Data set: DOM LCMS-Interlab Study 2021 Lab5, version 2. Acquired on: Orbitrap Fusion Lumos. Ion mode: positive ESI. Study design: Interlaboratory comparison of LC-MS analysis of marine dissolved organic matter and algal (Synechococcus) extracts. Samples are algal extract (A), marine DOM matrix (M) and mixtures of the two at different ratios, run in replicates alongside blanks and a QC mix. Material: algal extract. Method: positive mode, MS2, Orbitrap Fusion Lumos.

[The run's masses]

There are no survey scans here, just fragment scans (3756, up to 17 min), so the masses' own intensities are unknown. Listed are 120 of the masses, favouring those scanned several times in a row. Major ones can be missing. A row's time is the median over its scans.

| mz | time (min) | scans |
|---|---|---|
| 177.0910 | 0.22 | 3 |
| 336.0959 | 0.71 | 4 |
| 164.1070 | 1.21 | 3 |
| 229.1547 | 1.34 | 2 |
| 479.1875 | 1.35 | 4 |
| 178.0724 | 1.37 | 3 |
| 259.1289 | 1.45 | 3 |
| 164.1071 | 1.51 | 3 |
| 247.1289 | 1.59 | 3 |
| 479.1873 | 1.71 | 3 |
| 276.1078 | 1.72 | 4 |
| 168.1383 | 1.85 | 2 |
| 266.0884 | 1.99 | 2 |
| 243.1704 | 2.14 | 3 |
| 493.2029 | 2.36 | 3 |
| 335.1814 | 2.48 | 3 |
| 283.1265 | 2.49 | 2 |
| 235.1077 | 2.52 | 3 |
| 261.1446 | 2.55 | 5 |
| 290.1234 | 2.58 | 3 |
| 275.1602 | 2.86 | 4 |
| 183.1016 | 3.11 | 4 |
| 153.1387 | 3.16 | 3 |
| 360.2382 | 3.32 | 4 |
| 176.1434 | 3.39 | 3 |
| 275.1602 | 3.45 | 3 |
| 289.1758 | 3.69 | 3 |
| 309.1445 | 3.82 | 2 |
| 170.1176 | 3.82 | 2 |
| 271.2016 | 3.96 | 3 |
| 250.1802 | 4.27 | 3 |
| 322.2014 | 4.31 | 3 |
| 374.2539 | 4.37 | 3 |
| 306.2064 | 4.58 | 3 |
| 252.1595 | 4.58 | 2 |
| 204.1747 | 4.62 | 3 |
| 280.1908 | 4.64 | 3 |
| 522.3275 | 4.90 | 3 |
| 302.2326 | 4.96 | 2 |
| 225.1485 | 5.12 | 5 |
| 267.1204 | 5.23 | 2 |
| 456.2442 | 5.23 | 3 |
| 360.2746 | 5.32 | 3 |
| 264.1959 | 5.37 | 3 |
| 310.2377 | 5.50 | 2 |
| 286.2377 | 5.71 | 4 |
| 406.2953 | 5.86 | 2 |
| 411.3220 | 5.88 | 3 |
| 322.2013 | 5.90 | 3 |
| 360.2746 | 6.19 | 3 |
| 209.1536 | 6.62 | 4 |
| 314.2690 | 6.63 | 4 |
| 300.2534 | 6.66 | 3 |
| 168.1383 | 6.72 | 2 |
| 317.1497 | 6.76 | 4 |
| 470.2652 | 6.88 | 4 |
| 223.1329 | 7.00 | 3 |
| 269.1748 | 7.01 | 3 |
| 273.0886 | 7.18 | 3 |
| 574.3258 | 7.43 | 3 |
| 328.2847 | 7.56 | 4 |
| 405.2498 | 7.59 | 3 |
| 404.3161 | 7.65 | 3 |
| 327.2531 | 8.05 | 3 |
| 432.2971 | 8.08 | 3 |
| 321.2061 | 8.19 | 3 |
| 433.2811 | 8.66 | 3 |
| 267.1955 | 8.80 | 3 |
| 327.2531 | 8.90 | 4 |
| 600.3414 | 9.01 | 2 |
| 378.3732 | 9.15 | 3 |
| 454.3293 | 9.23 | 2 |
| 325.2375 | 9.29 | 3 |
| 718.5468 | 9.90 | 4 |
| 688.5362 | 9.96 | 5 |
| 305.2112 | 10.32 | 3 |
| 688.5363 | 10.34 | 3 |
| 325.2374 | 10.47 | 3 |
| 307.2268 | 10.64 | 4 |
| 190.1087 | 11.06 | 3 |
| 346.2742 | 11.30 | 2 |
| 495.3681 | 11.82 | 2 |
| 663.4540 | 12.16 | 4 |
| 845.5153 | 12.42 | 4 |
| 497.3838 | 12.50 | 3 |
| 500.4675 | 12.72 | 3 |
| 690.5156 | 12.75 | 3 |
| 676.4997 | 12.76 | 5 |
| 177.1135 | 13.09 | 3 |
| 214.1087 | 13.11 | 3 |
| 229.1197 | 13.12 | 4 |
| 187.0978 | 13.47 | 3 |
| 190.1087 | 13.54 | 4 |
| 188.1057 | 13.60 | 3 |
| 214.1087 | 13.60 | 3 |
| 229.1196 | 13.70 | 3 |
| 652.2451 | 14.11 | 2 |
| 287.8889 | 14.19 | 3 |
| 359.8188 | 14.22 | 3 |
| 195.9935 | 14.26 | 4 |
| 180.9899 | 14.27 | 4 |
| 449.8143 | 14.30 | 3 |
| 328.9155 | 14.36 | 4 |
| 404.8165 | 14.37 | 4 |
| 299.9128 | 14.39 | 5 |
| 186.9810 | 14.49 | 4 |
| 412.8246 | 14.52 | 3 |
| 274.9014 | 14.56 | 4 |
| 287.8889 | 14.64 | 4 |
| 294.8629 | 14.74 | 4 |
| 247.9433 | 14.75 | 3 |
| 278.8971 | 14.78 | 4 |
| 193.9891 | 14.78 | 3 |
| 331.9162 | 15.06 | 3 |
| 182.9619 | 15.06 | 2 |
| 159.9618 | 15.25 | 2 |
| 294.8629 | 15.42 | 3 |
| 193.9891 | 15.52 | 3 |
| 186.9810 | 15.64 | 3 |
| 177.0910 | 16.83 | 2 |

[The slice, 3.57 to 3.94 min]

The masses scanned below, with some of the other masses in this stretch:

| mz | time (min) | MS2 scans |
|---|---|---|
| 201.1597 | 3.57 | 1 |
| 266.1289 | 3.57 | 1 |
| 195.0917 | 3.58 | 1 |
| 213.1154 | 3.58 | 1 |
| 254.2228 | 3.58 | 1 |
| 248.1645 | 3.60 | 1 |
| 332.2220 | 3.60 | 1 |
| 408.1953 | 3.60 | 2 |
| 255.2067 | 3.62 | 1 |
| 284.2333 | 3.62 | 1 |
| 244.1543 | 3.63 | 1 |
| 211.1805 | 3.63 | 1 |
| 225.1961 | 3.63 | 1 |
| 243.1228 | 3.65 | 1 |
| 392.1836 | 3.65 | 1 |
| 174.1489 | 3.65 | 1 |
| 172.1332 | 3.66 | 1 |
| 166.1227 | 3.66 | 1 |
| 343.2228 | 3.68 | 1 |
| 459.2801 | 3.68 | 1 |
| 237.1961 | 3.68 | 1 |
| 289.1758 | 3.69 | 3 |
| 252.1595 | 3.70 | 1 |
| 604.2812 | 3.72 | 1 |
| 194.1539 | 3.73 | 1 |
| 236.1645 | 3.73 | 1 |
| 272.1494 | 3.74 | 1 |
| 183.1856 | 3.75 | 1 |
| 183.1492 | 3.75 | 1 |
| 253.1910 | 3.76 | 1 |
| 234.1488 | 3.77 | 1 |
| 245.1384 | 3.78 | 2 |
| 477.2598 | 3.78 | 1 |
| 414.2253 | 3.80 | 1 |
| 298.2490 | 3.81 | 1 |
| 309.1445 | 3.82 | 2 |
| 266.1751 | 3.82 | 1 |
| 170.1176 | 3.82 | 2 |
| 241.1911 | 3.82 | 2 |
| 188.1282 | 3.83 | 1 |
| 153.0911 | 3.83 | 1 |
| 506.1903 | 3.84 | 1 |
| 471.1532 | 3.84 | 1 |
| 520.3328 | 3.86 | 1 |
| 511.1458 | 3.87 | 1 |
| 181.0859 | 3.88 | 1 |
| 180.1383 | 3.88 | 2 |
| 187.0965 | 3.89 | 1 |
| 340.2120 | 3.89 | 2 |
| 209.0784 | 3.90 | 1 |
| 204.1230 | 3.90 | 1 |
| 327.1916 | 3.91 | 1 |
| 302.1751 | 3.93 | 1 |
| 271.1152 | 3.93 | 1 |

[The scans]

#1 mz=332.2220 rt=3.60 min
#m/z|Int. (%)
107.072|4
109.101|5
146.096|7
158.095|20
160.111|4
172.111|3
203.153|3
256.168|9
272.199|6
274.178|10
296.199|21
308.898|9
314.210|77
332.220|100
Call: The ion is C20H30NO3+.

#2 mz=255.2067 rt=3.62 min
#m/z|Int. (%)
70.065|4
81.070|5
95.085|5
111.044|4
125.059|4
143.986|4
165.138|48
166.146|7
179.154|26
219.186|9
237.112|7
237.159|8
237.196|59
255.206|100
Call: Best ion formula, uncertain: C14H27N2O2+.
Peaks:
70.065 C4H8N+
81.070 C6H9+
95.085 C7H11+
111.044 C6H7O2+
125.059 C7H9O2+
165.138 C10H17N2+ loss of C4H10O2
179.154 C11H19N2+ loss of C3H8O2
219.186 C14H23N2+ loss of 2 H2O
237.196 C14H25N2O+ loss of H2O
255.206 C14H27N2O2+ (precursor)

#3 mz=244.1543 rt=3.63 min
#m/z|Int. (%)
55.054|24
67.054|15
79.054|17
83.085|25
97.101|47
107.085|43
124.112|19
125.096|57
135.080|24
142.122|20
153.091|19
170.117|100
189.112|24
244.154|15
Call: The ion is C12H22NO4+.
Peaks:
55.054 C4H7+
67.054 C5H7+
79.054 C6H7+
83.085 C6H11+
97.101 C7H13+
107.085 C8H11+
124.112 C8H14N+
125.096 C8H13O+
135.080 C9H11O+
142.122 C8H16NO+
153.091 C9H13O2+ loss of C3H9NO2
170.117 C9H16NO2+ loss of C3H6O2
189.112 C9H17O4+ loss of C3H5N
244.154 C12H22NO4+ (precursor)

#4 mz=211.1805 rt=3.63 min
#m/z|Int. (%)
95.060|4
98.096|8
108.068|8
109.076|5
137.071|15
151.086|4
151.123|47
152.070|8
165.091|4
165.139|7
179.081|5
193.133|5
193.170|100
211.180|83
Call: Ion C12H23N2O+, likely [M+H]+ of C12H22N2O; structure open.
Peaks:
95.060 C5H7N2+
98.096 C6H12N+
109.076 C6H9N2+
151.123 C9H15N2+ loss of C3H8O
165.139 C10H17N2+ loss of C2H6O
193.170 C12H21N2+ loss of H2O
211.180 C12H23N2O+ (precursor)

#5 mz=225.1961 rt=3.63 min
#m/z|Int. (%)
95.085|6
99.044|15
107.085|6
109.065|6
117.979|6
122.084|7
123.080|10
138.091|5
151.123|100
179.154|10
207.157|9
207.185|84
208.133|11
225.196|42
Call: Ion C13H25N2O+, likely [M+H]+ of C13H24N2O; structure open.
Peaks:
95.085 C7H11+
107.085 C8H11+
109.065 C7H9O+
123.080 C8H11O+
138.091 C8H12NO+ loss of C5H13N
151.123 C9H15N2+ loss of C4H10O
179.154 C11H19N2+ loss of C2H6O
207.185 C13H23N2+ loss of H2O
225.196 C13H25N2O+ (precursor)

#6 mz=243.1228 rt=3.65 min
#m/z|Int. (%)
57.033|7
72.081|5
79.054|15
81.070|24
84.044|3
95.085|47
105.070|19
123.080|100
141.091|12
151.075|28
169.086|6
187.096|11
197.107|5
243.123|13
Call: The ion is C12H19O5+.
Peaks:
57.033 C3H5O+
79.054 C6H7+
81.070 C6H9+
95.085 C7H11+
105.070 C8H9+
123.080 C8H11O+
141.091 C8H13O2+
151.075 C9H11O2+ loss of C3H8O3
169.086 C9H13O3+ loss of C3H6O2
187.096 C9H15O4+ loss of C3H4O
243.123 C12H19O5+ (precursor)

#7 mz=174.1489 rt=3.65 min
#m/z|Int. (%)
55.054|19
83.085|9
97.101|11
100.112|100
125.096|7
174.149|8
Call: Ion C9H20NO2+, likely [M+H]+ of C9H19NO2; structure open.
Peaks:
55.054 C4H7+
83.085 C6H11+ loss of C3H9NO2
97.101 C7H13+ loss of C2H7NO2
100.112 C6H14N+ loss of C3H6O2
125.096 C8H13O+
174.149 C9H20NO2+ (precursor)

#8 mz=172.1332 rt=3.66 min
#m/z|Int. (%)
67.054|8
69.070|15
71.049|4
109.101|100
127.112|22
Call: The ion is C9H18NO2+.
Peaks:
67.054 C5H7+
69.070 C5H9+
71.049 C4H7O+
109.101 C8H13+ loss of CH5NO2
127.112 C8H15O+ loss of CH3NO

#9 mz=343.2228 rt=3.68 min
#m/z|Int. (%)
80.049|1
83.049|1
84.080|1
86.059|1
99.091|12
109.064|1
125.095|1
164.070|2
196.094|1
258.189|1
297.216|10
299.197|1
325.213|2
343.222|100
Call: Ion C17H31N2O5+, likely [M+H]+ of C17H30N2O5; structure open.
Peaks:
80.049 C5H6N+
83.049 C5H7O+
84.080 C5H10N+
86.059 C4H8NO+
99.091 C5H11N2+
109.064 C7H9O+
125.095 C8H13O+
164.070 C9H10NO2+
297.216 C16H29N2O3+ loss of CH2O2
343.222 C17H31N2O5+ (precursor)

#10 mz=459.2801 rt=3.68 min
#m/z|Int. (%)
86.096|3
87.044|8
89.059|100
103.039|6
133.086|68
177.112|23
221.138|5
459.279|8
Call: C20H42O11, seen as [M+H]+; assigned to decaethylene glycol, OCCOCCOCCOCCOCCOCCOCCOCCOCCOCCO. Class: Organooxygen compounds.
Ranked candidates for C20H42O11 [M+H]+:
decaethylene glycol, OCCOCCOCCOCCOCCOCCOCCOCCOCCOCCO, p=0.91
something else, p=0.09
Peaks:
87.044 C4H7O2+
89.059 C4H9O2+ from *CCOCCO
103.039 C4H7O3+
133.086 C6H13O3+ from *CCOCCOCCO
177.112 C8H17O4+ from *CCOCCOCCOCCO
221.138 C10H21O5+ from *CCOCCOCCOCCOCCO
459.279 C20H43O11+ (precursor)

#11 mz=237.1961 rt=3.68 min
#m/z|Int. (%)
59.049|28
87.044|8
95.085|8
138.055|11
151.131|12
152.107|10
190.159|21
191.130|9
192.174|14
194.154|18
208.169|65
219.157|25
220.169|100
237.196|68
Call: Best ion formula, uncertain: C14H25N2O+. Another ion of the same compound would help confirm this.
Peaks:
59.049 C3H7O+
95.085 C7H11+
152.107 C9H14NO+ loss of C5H11N
190.159 C13H20N+ loss of CH5NO
192.174 C13H22N+ loss of CH3NO
194.154 C12H20NO+ loss of C2H5N
208.169 C13H22NO+ loss of CH3N
220.169 C14H22NO+ loss of NH3
237.196 C14H25N2O+ (precursor)

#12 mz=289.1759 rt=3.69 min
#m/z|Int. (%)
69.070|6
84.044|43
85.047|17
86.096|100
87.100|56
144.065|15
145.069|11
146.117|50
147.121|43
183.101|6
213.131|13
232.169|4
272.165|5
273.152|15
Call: Ion C13H25N2O5+, likely [M+H]+ of C13H24N2O5; structure open. Class: Carboxylic acids and derivatives.
Peaks:
69.070 C5H9+
84.044 C4H6NO+
86.096 C5H12N+
144.065 C6H10NO3+
146.117 C7H16NO2+
183.101 C10H15O3+

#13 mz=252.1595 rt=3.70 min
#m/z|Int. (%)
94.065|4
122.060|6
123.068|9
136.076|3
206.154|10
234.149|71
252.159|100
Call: Ion C14H22NO3+, likely [M+H]+ of C14H21NO3; structure open.
Peaks:
94.065 C6H8N+
122.060 C7H8NO+
123.068 C7H9NO+•
136.076 C8H10NO+
206.154 C13H20NO+ loss of CH2O2
234.149 C14H20NO2+ loss of H2O
252.159 C14H22NO3+ (precursor)

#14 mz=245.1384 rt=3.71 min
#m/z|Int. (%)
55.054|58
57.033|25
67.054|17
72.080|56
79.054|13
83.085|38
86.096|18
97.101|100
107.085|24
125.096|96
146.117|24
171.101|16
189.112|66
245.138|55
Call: Losses from the precursor: C6H10O5 to 83.085. Fragments with one fitting formula: 171.101 C9H15O3+, 125.096 C8H13O+, 107.085 C8H11+, 97.101 C7H13+, 86.096 C5H12N+, 83.085 C6H11+, 79.054 C6H7+, 72.080 C4H10N+, 67.054 C5H7+, 57.033 C3H5O+, 55.054 C4H7+. Commonly read as 86.096 (leucine or isoleucine immonium), though other structures fit. Formula: undetermined. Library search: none.

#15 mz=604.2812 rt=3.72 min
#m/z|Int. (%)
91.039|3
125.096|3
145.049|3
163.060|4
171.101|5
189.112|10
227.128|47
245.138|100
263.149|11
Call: Ion C24H46NO16+, likely [M+NH4]+ of C24H42O16; structure open.
Peaks:
171.101 C9H15O3+
189.112 C9H17O4+
227.128 C12H19O4+
245.138 C12H21O5+
263.149 C12H23O6+

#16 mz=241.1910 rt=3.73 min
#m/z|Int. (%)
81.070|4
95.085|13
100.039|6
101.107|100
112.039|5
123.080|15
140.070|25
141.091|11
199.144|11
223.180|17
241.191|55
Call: The ion is C13H25N2O2+.
Peaks:
81.070 C6H9+
95.085 C7H11+
100.039 C4H6NO2+
101.107 C5H13N2+
112.039 C5H6NO2+
123.080 C8H11O+
140.070 C7H10NO2+
141.091 C8H13O2+
199.144 C10H19N2O2+ loss of C3H6
223.180 C13H23N2O+ loss of H2O
241.191 C13H25N2O2+ (precursor)

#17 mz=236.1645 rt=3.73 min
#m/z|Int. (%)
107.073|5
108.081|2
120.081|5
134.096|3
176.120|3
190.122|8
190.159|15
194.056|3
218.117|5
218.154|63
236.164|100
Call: Ion C14H22NO2+, likely [M+H]+ of C14H21NO2; structure open. Class: Pyridines and derivatives.
Peaks:
120.081 C8H10N+
134.096 C9H12N+
190.122 C12H16NO+ loss of C2H6O
190.159 C13H20N+ loss of CH2O2
218.154 C14H20NO+ loss of H2O
236.164 C14H22NO2+ (precursor)

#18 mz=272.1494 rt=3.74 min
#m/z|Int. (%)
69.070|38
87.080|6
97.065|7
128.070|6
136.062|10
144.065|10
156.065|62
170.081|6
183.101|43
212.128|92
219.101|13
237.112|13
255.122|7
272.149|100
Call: Appears at about the same time as scan 12, and together they fit one molecule, C13H24N2O5, as [M+H]+ there and [M+H-NH3]+ here. So this ion is probably C13H22NO5+.
Peaks:
69.070 C5H9+
87.080 C5H11O+
97.065 C6H9O+
128.070 C6H10NO2+
144.065 C6H10NO3+
156.065 C7H10NO3+
170.081 C8H12NO3+
183.101 C10H15O3+ loss of C3H7NO2
212.128 C11H18NO3+ loss of C2H4O2
219.101 C13H15O3+ loss of 2 H2O + NH3
237.112 C13H17O4+ loss of H2O + NH3
255.122 C13H19O5+ loss of NH3
272.149 C13H22NO5+ (precursor)

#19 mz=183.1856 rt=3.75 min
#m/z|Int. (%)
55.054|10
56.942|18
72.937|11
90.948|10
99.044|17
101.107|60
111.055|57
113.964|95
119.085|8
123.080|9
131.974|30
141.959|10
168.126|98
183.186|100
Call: Best ion formula, uncertain: C11H23N2+. The call may need more than this one scan. Much of the strong signal is not assigned to this ion.

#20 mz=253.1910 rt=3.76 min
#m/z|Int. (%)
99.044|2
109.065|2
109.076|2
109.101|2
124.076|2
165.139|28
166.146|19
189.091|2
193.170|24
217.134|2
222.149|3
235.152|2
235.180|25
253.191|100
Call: Best ion formula, uncertain: C14H25N2O2+.
Peaks:
99.044 C5H7O2+
109.065 C7H9O+
109.076 C6H9N2+
109.101 C8H13+
124.076 C7H10NO+
165.139 C10H17N2+ loss of C4H8O2
193.170 C12H21N2+ loss of C2H4O2
222.149 C13H20NO2+ loss of CH5N
235.180 C14H23N2O+ loss of H2O
253.191 C14H25N2O2+ (precursor)

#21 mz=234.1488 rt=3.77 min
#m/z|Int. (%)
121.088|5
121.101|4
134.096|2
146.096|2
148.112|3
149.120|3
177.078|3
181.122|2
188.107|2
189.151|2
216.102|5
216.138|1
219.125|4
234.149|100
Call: The ion is C14H20NO2+.
Peaks:
121.088 C8H11N+•
121.101 C9H13+
134.096 C9H12N+
146.096 C10H12N+ loss of C4H8O2
148.112 C10H14N+ loss of C4H6O2
149.120 C10H15N+•
177.078 C10H11NO2+•
181.122 C11H17O2+ loss of C3H3N
188.107 C12H14NO+ loss of C2H6O
189.151 C13H19N+•
216.138 C14H18NO+ loss of H2O
219.125 C13H17NO2+•
234.149 C14H20NO2+ (precursor)

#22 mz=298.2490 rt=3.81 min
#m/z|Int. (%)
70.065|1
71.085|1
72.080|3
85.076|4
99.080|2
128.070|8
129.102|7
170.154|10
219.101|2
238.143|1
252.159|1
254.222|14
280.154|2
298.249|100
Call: The ion is best explained as C16H32N3O2+.
Peaks:
70.065 C4H8N+
71.085 C5H11+
72.080 C4H10N+
85.076 C4H9N2+
99.080 C6H11O+
128.070 C6H10NO2+
129.102 C6H13N2O+
170.154 C10H20NO+
254.222 C14H28N3O+ loss of C2H4O
298.249 C16H32N3O2+ (precursor)

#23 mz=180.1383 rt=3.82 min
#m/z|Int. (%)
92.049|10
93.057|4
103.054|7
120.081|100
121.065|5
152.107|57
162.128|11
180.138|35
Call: The ion is C11H18NO+.
Peaks:
92.049 C6H6N+ loss of C5H12O
103.054 C8H7+
120.081 C8H10N+ loss of C3H8O
121.065 C8H9O+ loss of C3H9N
152.107 C9H14NO+ loss of C2H4
162.128 C11H16N+ loss of H2O
180.138 C11H18NO+ (precursor)

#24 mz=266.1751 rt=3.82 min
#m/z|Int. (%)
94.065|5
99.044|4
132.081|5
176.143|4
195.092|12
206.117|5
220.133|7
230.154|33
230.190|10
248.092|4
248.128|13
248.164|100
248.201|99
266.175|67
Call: The ion is C15H24NO3+.
Peaks:
94.065 C6H8N+
132.081 C9H10N+
176.143 C12H18N+ loss of C3H6O3
206.117 C12H16NO2+ loss of C3H8O
220.133 C13H18NO2+ loss of C2H6O
230.154 C15H20NO+ loss of 2 H2O
248.164 C15H22NO2+ loss of H2O
266.175 C15H24NO3+ (precursor)

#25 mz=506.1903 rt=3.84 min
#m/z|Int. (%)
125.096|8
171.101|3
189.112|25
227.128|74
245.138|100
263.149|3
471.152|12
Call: A weak lead: SQMG 9:1;O2, C18H32O13S, [M+NH4]+.
Peaks:
125.096 C8H13O+
189.112 C9H17O4+
227.128 C12H19O4+
245.138 C12H21O5+
471.152 C18H31O12S+ loss of H2O + NH3

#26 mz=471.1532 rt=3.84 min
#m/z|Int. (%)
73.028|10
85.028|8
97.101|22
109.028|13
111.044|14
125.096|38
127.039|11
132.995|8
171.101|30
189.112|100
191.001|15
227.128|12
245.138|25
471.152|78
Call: Appears at about the same time as scan 25, and the two masses fit one molecule, C18H32O13S, as [M+NH4]+ there and [M+H-H2O]+ here. The ion is then C18H31O12S+.
Peaks:
73.028 C3H5O2+
85.028 C4H5O2+
97.101 C7H13+
109.028 C6H5O2+
111.044 C6H7O2+
125.096 C8H13O+
127.039 C6H7O3+
132.995 C4H5O3S+
171.101 C9H15O3+
189.112 C9H17O4+
191.001 C6H7O5S+
227.128 C12H19O4+
245.138 C12H21O5+
471.152 C18H31O12S+ (precursor)

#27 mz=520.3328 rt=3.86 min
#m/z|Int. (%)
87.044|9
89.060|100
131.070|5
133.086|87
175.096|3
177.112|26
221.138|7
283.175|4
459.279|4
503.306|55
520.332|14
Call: Level 3: C22H46O12 | [M+NH4]+ | undecaethylene glycol or isomer | O(CCOCCOCCOCCO)CCOCCOCCOCCOCCOCCOCCO. Belongs to Organic oxygen compounds > Organooxygen compounds.
Peaks:
87.044 C4H7O2+
89.060 C4H9O2+
131.070 C6H11O3+
133.086 C6H13O3+
175.096 C8H15O4+
177.112 C8H17O4+
221.138 C10H21O5+
503.306 C22H47O12+ loss of NH3
520.332 C22H50NO12+ (precursor)

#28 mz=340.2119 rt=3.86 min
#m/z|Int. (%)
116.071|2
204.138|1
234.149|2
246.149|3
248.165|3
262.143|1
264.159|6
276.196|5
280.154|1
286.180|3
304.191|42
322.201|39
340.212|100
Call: Ion C18H30NO5+, likely [M+H]+ of C18H29NO5; structure open.
Peaks:
116.071 C5H10NO2+
234.149 C14H20NO2+
246.149 C15H20NO2+
248.165 C15H22NO2+ loss of C3H8O3
264.159 C15H22NO3+ loss of C3H8O2
276.196 C17H26NO2+ loss of CH2O2 + H2O
286.180 C18H24NO2+ loss of 3 H2O
304.191 C18H26NO3+ loss of 2 H2O
322.201 C18H28NO4+ loss of H2O
340.212 C18H30NO5+ (precursor)

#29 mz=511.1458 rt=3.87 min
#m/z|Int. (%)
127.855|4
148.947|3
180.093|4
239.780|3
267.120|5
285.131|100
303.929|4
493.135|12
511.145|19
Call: Elutes with scan 25, and the two masses fit one molecule, C18H32O13S, as [M+NH4]+ there and [M+Na]+ here. A weak lead: SQMG 9:1;O2, C18H32O13S, [M+Na]+. Another ion of the same compound would help confirm this.
Peaks:
285.131 C12H22NaO6+
493.135 C18H30NaO12S+ loss of H2O
511.145 C18H32NaO13S+ (precursor)

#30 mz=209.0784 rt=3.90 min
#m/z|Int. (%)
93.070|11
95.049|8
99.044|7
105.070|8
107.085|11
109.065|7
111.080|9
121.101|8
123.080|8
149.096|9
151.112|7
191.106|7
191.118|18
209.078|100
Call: Fragments with one fitting formula: 123.080 C8H11O+, 111.080 C7H11O+, 109.065 C7H9O+, 107.085 C8H11+, 99.044 C5H7O2+, 95.049 C6H7O+, 93.070 C7H9+. Formula: undetermined. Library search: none.

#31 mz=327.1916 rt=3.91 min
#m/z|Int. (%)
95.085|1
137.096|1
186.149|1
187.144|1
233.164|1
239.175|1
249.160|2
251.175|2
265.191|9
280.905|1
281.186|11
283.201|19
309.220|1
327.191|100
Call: The ion is C16H27N2O5+.
Peaks:
95.085 C7H11+
137.096 C9H13O+
186.149 C10H20NO2+
187.144 C9H19N2O2+
233.164 C14H21N2O+ loss of C2H6O4
239.175 C13H23N2O2+ loss of C3H4O3
249.160 C14H21N2O2+ loss of C2H6O3
251.175 C14H23N2O2+ loss of C2H4O3
265.191 C15H25N2O2+ loss of CH2O3
281.186 C15H25N2O3+ loss of CH2O2
283.201 C15H27N2O3+ loss of CO2
327.191 C16H27N2O5+ (precursor)

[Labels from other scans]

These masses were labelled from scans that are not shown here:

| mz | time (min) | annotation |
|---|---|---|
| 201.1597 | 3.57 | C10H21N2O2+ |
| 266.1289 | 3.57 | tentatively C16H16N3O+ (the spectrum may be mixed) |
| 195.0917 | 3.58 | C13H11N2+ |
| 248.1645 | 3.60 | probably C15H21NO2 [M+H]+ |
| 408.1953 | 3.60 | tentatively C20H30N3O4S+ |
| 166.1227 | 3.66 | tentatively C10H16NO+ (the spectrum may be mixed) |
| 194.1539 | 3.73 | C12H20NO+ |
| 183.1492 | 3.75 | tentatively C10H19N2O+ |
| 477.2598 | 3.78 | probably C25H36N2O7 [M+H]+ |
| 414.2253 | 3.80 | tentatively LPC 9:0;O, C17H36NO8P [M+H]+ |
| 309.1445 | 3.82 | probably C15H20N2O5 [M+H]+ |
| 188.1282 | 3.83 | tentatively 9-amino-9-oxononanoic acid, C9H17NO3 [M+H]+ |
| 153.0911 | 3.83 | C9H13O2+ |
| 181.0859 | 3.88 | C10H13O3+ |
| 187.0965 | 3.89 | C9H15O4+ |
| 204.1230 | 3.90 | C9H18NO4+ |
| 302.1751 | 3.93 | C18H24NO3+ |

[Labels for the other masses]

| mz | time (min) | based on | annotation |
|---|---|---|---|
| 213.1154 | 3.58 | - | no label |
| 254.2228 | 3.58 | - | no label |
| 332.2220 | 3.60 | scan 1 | probably C20H30NO3+ |
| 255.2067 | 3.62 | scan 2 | tentatively C14H27N2O2+ |
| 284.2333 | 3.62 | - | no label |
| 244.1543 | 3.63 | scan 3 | C12H22NO4+ |
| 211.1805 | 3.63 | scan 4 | probably C12H22N2O [M+H]+ |
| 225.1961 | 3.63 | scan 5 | probably C13H24N2O [M+H]+ |
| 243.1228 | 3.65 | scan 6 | C12H19O5+ |
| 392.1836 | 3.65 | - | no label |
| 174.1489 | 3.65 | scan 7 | probably C9H19NO2 [M+H]+ |
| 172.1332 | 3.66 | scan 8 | C9H18NO2+ |
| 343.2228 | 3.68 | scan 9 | probably C17H30N2O5 [M+H]+ |
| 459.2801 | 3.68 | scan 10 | decaethylene glycol, C20H42O11 [M+H]+, usually a lab contaminant |
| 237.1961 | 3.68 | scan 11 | tentatively C14H25N2O+ |
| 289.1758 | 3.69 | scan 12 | probably C13H24N2O5 [M+H]+ |
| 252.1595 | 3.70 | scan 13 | probably C14H21NO3 [M+H]+ |
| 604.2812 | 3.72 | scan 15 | probably C24H42O16 [M+NH4]+ |
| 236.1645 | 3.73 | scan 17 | probably C14H21NO2 [M+H]+ |
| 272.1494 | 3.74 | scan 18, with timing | probably [M+H-NH3]+ of the molecule that gives 289.1758 (C13H24N2O5) |
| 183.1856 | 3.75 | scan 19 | tentatively C11H23N2+ (the spectrum may be mixed) |
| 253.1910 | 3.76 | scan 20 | tentatively C14H25N2O2+ |
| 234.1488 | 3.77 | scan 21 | C14H20NO2+ |
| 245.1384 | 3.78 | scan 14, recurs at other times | no label (perhaps background, or a peak's tail) |
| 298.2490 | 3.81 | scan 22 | C16H32N3O2+ |
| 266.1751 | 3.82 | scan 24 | C15H24NO3+ |
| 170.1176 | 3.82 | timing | probably [M+H-H2O]+ of the molecule that gives 188.1282 (tentatively 9-amino-9-oxononanoic acid) |
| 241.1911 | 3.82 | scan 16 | C13H25N2O2+ |
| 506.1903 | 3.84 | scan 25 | tentatively SQMG 9:1;O2, C18H32O13S [M+NH4]+ |
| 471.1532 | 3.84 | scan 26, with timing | probably [M+H-H2O]+ of the molecule that gives 506.1903 (tentatively SQMG 9:1;O2) |
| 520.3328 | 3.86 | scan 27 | tentatively undecaethylene glycol or an isomer, C22H46O12 [M+NH4]+, usually a lab contaminant |
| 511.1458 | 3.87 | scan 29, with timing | probably [M+Na]+ of the molecule that gives 506.1903 (tentatively SQMG 9:1;O2) |
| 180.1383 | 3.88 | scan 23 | C11H18NO+ |
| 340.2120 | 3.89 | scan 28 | probably C18H29NO5 [M+H]+ |
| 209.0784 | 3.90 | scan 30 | no label |
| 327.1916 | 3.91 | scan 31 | C16H27N2O5+ |
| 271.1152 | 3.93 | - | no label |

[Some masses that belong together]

- At 3.69 min, 2 masses probably come from one molecule, C13H24N2O5: 289.1758 [M+H]+ and 272.1494 [M+H-NH3]+.
- At 3.83 min, 2 masses probably come from one molecule, tentatively 9-amino-9-oxononanoic acid (C9H17NO3): 188.1282 [M+H]+ and 170.1176 [M+H-H2O]+.
- At 3.84 min, 3 masses probably come from one molecule, tentatively SQMG 9:1;O2 (C18H32O13S): 506.1903 [M+NH4]+, 511.1458 [M+Na]+ and 471.1532 [M+H-H2O]+.